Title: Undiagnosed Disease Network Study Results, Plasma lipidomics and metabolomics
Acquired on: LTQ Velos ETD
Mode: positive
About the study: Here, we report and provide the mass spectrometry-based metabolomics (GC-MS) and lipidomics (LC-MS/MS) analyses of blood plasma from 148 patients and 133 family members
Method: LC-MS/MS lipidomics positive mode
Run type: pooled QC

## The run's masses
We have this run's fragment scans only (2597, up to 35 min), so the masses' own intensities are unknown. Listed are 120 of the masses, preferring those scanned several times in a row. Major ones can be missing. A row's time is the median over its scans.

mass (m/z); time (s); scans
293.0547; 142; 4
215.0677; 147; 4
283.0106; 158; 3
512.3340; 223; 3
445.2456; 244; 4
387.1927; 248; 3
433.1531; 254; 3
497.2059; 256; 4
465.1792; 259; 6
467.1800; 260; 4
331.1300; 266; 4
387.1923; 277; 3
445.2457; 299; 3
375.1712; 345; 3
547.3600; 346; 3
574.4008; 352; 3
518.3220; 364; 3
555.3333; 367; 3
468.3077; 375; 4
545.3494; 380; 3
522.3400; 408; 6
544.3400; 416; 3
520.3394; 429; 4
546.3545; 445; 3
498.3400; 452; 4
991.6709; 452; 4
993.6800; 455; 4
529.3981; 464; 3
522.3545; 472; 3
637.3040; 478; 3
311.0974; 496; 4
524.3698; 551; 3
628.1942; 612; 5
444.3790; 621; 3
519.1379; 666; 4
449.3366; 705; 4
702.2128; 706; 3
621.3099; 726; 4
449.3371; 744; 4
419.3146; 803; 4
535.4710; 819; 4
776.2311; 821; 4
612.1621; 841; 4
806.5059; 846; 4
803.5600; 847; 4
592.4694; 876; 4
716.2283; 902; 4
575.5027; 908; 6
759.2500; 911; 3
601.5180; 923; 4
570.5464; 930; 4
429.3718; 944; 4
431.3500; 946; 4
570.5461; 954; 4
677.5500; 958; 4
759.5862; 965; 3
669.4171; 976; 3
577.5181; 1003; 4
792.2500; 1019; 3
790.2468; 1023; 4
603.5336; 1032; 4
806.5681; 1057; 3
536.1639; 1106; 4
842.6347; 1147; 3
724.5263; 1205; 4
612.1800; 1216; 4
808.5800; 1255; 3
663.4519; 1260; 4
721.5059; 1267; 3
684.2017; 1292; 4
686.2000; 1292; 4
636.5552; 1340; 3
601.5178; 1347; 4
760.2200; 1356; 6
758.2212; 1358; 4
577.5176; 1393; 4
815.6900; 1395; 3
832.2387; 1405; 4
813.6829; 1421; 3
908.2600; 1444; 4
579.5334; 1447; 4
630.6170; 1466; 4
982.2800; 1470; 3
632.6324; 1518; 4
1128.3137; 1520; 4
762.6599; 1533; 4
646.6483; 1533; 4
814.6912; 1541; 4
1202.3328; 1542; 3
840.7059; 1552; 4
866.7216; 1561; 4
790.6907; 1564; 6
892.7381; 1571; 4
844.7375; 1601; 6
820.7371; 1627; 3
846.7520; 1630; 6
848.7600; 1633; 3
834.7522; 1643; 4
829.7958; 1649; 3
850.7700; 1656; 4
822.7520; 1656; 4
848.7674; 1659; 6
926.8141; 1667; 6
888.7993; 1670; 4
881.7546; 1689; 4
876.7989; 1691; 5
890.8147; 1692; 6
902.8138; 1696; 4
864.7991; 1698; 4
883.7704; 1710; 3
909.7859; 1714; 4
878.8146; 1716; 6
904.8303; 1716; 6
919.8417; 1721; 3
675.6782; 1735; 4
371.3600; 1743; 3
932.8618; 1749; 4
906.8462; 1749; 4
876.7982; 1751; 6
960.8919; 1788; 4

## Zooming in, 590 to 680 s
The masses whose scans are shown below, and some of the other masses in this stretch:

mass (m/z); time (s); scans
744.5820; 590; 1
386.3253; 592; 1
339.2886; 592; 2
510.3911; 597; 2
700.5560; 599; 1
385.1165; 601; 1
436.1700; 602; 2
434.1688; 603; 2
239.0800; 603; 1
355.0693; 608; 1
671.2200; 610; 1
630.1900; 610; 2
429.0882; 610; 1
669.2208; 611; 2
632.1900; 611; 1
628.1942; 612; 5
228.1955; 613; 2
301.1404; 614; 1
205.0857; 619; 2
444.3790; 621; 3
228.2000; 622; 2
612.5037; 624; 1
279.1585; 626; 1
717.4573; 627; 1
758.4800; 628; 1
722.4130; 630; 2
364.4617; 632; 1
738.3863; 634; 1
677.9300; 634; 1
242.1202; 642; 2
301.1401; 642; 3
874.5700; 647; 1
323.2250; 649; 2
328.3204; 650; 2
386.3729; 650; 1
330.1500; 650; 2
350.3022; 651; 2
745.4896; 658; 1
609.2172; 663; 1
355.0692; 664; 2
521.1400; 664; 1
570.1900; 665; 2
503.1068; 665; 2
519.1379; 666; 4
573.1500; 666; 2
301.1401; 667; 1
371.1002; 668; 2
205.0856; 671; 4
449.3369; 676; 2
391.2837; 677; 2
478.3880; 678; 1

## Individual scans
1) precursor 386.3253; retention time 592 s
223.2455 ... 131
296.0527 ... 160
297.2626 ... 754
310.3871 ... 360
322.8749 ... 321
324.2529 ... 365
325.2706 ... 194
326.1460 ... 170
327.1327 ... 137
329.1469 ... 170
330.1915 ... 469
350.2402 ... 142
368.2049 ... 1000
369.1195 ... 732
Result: Tentative composition C22H44NO4+. Some main peaks are unassigned, so the spectrum may be mixed.

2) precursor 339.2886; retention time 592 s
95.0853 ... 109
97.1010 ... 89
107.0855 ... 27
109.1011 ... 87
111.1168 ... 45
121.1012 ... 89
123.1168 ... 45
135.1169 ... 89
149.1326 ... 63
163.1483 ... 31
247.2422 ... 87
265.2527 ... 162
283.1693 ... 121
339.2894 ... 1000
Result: Tentatively the lipid MG 18:1 (C21H40O4, [M+H-H2O]+).
Assigned peaks: 95.0853 = C7H11+ | 97.1010 = C7H13+ | 107.0855 = C8H11+ | 109.1011 = C8H13+ | 111.1168 = C8H15+ | 121.1012 = C9H13+ | 123.1168 = C9H15+ | 135.1169 = C10H15+ | 149.1326 = C11H17+ (loss of C10H22O3) | 163.1483 = C12H19+ (loss of C9H20O3) | 247.2422 = C18H31+ (loss of C3H8O3) | 265.2527 = C18H33O+ (loss of C3H6O2) | 339.2894 = C21H39O3+ precursor

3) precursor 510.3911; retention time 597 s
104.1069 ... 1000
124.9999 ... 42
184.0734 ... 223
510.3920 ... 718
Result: Probably LPC O-18:0, C26H56NO6P, as [M+H]+.
Assigned peaks: 104.1069 = C5H14NO+ | 124.9999 = C2H6O4P+ | 184.0734 = C5H15NO4P+ | 510.3920 = C26H57NO6P+ precursor

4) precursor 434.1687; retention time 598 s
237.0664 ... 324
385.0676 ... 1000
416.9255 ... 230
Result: Tentative composition C22H26F2N3O2S+. This scan alone may not settle the call. Some main peaks are unassigned, so the spectrum may be mixed.

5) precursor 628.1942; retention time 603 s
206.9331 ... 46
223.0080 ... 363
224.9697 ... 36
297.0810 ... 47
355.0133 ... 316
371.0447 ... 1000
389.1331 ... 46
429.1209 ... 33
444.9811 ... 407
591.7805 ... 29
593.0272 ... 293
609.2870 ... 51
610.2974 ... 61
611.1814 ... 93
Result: Likely siloxane background ion. This scan alone may not settle the call.

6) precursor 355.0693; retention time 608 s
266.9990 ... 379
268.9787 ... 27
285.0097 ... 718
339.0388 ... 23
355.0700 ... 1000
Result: Likely siloxane background ion.

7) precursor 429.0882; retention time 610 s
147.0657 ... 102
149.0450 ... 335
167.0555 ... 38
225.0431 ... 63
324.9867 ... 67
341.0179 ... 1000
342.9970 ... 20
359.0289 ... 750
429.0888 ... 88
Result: Likely siloxane background ion.

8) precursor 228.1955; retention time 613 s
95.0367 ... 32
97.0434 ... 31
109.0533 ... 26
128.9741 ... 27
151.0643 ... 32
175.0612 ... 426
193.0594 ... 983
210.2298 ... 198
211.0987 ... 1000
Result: Tentative composition C13H26NO2+. This scan alone may not settle the call. Some main peaks are unassigned, so the spectrum may be mixed.

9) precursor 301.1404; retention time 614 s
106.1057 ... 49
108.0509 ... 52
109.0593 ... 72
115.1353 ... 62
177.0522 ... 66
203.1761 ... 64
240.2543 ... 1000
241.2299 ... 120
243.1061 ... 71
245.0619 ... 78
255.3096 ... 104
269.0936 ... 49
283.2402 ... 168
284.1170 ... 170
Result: Tentative composition C16H22NaO4+. This scan alone may not settle the call.

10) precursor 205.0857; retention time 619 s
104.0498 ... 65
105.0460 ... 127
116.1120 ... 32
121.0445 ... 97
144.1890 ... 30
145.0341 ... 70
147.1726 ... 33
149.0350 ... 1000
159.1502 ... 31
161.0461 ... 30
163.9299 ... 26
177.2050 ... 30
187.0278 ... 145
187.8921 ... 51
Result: Tentative composition C12H13O3+. This scan alone may not settle the call. Some main peaks are unassigned, so the spectrum may be mixed.

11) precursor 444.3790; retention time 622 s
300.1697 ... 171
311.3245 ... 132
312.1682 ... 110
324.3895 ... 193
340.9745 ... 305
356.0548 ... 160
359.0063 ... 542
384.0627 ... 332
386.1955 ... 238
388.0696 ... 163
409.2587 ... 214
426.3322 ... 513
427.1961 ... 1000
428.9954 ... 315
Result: Likely siloxane background ion. This scan alone may not settle the call.

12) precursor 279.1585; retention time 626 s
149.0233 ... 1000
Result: Tentatively Dibutyl phthalate, CCCCOC(=O)c1ccccc1C(=O)OCCCC or a related isomer (C16H22O4, [M+H]+). Likely class: Benzene and substituted derivatives.
Assigned peaks: 149.0233 = C8H5O3+ (loss of C8H18O)

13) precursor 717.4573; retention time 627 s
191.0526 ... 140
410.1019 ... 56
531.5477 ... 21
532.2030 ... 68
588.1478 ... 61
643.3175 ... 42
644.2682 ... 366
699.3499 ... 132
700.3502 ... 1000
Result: Tentative composition C42H61N4O6+. This scan alone may not settle the call. Some main peaks are unassigned, so the spectrum may be mixed.

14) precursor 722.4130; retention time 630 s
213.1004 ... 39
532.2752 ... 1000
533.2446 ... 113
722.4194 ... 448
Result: Tentative composition C42H57N3NaO6+. This scan alone may not settle the call.

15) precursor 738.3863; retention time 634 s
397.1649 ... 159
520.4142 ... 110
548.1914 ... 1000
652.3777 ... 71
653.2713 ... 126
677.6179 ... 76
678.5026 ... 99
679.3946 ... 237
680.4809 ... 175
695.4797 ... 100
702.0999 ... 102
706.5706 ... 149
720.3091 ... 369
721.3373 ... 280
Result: Tentative composition C42H57KN3O6+. Another ion of the same compound would help confirm this.

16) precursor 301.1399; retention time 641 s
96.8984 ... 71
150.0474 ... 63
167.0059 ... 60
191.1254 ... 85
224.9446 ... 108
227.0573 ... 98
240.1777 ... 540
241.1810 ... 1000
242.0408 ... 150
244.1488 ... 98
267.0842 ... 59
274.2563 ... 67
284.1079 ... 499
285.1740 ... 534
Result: Tentative composition C16H22NaO4+. This scan alone may not settle the call.

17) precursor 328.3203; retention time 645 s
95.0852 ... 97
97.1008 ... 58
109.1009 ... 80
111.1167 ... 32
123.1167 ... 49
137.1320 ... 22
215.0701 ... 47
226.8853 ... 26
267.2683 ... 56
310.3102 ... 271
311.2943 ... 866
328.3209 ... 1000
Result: [M+H]+ of C20H41NO2; probably NAE 18:0, CCCCCCCCCCCCCCCCCC(=O)NCCO or a near isomer. Likely class: Organonitrogen compounds.
Assigned peaks: 95.0852 = C7H11+ | 97.1008 = C7H13+ | 109.1009 = C8H13+ | 123.1167 = C9H15+ | 267.2683 = C18H35O+ (loss of C2H7NO) | 310.3102 = C20H40NO+ (loss of H2O) | 311.2943 = C20H39O2+ (loss of NH3) | 328.3209 = C20H42NO2+ precursor

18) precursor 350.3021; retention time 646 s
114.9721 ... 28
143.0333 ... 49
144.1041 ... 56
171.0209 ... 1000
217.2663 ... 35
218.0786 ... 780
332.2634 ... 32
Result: Comes out with scan 17, and the two masses fit one molecule, C20H41NO2, as [M+H]+ there and [M+Na]+ here. So this ion is probably C20H41NNaO2+.

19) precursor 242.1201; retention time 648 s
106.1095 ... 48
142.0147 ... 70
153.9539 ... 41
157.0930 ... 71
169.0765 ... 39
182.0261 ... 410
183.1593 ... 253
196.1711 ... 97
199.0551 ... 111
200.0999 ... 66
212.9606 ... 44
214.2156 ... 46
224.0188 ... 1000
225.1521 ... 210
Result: Tentative composition C12H20NO2S+. This scan alone may not settle the call. Some main peaks are unassigned, so the spectrum may be mixed.

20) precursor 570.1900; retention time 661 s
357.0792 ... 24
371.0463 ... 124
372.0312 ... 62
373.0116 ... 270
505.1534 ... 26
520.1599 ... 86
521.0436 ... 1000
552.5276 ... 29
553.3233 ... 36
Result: Tentative composition C28H32N3O8S+. Some main peaks are unassigned, so the spectrum may be mixed.

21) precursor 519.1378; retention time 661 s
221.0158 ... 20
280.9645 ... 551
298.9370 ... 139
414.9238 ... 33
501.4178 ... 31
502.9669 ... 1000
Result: Likely siloxane background ion. This scan alone may not settle the call.

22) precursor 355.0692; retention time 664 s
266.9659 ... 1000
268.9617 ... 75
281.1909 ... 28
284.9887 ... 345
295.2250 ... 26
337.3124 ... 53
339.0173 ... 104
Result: Likely siloxane background ion. This scan alone may not settle the call.

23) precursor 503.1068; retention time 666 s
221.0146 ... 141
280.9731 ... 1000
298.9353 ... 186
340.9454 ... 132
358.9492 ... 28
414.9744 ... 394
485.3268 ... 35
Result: Likely inorganic or metal-containing ion.

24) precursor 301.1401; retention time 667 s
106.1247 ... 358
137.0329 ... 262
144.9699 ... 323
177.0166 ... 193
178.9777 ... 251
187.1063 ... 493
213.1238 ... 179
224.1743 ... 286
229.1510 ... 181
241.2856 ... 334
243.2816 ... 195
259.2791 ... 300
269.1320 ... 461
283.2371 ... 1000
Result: Tentative composition C16H22NaO4+. This scan alone may not settle the call.

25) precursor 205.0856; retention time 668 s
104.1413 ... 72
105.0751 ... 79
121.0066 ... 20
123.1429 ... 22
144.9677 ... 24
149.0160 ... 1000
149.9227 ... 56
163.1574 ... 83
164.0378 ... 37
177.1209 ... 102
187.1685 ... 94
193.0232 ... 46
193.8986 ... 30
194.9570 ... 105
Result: Tentative composition C12H13O3+. This scan alone may not settle the call. Some main peaks are unassigned, so the spectrum may be mixed.

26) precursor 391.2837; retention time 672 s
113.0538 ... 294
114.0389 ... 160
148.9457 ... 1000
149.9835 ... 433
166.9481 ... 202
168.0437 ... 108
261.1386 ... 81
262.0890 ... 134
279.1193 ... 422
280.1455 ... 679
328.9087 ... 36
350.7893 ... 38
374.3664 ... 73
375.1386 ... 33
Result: Tentative composition C24H39O4+. This scan alone may not settle the call. Some main peaks are unassigned, so the spectrum may be mixed.

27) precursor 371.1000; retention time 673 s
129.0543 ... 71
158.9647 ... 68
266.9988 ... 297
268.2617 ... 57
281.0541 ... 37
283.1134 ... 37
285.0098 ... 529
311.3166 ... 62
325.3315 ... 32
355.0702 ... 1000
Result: Likely siloxane background ion. This scan alone may not settle the call.

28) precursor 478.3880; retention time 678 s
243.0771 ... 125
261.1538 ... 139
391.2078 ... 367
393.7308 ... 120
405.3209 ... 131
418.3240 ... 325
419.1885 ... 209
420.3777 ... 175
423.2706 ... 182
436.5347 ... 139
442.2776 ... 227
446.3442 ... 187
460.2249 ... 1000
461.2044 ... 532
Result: Tentative composition C29H52NO4+. This scan alone may not settle the call. Some main peaks are unassigned, so the spectrum may be mixed.

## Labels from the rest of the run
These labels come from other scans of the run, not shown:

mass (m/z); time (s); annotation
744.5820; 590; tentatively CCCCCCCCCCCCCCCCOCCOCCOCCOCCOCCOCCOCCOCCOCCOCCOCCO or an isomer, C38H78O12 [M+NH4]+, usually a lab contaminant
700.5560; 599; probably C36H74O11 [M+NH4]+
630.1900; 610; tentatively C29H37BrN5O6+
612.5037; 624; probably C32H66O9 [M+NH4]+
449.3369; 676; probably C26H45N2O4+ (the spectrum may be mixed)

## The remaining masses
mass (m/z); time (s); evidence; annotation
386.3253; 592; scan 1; tentatively C22H44NO4+ (the spectrum may be mixed)
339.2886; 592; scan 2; tentatively MG 18:1, C21H40O4 [M+H-H2O]+
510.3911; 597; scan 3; likely LPC O-18:0, C26H56NO6P [M+H]+
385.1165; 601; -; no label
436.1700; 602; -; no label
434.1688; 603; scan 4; tentatively C22H26F2N3O2S+ (the spectrum may be mixed)
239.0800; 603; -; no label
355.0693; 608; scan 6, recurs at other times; probably a siloxane background ion (perhaps background, or a peak's tail)
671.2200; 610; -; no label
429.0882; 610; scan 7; probably a siloxane background ion
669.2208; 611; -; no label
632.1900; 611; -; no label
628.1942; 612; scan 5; probably a siloxane background ion
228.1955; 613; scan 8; tentatively C13H26NO2+ (the spectrum may be mixed)
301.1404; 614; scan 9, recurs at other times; tentatively C16H22NaO4+ (perhaps background, or a peak's tail)
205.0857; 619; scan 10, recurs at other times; tentatively C12H13O3+ (the spectrum may be mixed) (perhaps background, or a peak's tail)
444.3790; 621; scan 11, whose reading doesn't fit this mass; no label
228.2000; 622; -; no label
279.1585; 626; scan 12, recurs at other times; tentatively Dibutyl phthalate or an isomer, C16H22O4 [M+H]+, usually a lab contaminant (perhaps background, or a peak's tail)
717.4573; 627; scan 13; tentatively C42H61N4O6+ (the spectrum may be mixed)
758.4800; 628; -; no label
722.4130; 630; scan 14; tentatively C42H57N3NaO6+
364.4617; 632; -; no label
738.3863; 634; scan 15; tentatively C42H57KN3O6+
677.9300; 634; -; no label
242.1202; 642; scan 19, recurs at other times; tentatively C12H20NO2S+ (the spectrum may be mixed) (perhaps background, or a peak's tail)
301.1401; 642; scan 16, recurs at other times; tentatively C16H22NaO4+ (perhaps background, or a peak's tail)
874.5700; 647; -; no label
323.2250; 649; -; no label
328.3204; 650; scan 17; likely NAE 18:0 or an isomer, C20H41NO2 [M+H]+
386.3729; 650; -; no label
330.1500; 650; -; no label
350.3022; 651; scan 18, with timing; probably [M+Na]+ of the molecule that gives 328.3204 (likely NAE 18:0 or an isomer)
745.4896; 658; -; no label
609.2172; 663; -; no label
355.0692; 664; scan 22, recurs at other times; probably a siloxane background ion (perhaps background, or a peak's tail)
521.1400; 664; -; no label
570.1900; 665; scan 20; tentatively C28H32N3O8S+ (the spectrum may be mixed)
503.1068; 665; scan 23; probably an inorganic or metal-containing ion
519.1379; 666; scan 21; probably a siloxane background ion
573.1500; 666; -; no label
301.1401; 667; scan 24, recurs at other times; tentatively C16H22NaO4+ (perhaps background, or a peak's tail)
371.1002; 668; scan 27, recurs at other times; probably a siloxane background ion (perhaps background, or a peak's tail)
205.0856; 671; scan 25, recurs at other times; tentatively C12H13O3+ (the spectrum may be mixed) (perhaps background, or a peak's tail)
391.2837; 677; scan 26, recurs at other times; tentatively C24H39O4+ (the spectrum may be mixed) (perhaps background, or a peak's tail)
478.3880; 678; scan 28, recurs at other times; tentatively C29H52NO4+ (the spectrum may be mixed) (perhaps background, or a peak's tail)

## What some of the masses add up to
- At 650 s, 2 masses probably come from one molecule, likely NAE 18:0 or an isomer (C20H41NO2): 328.3204 [M+H]+ and 350.3022 [M+Na]+.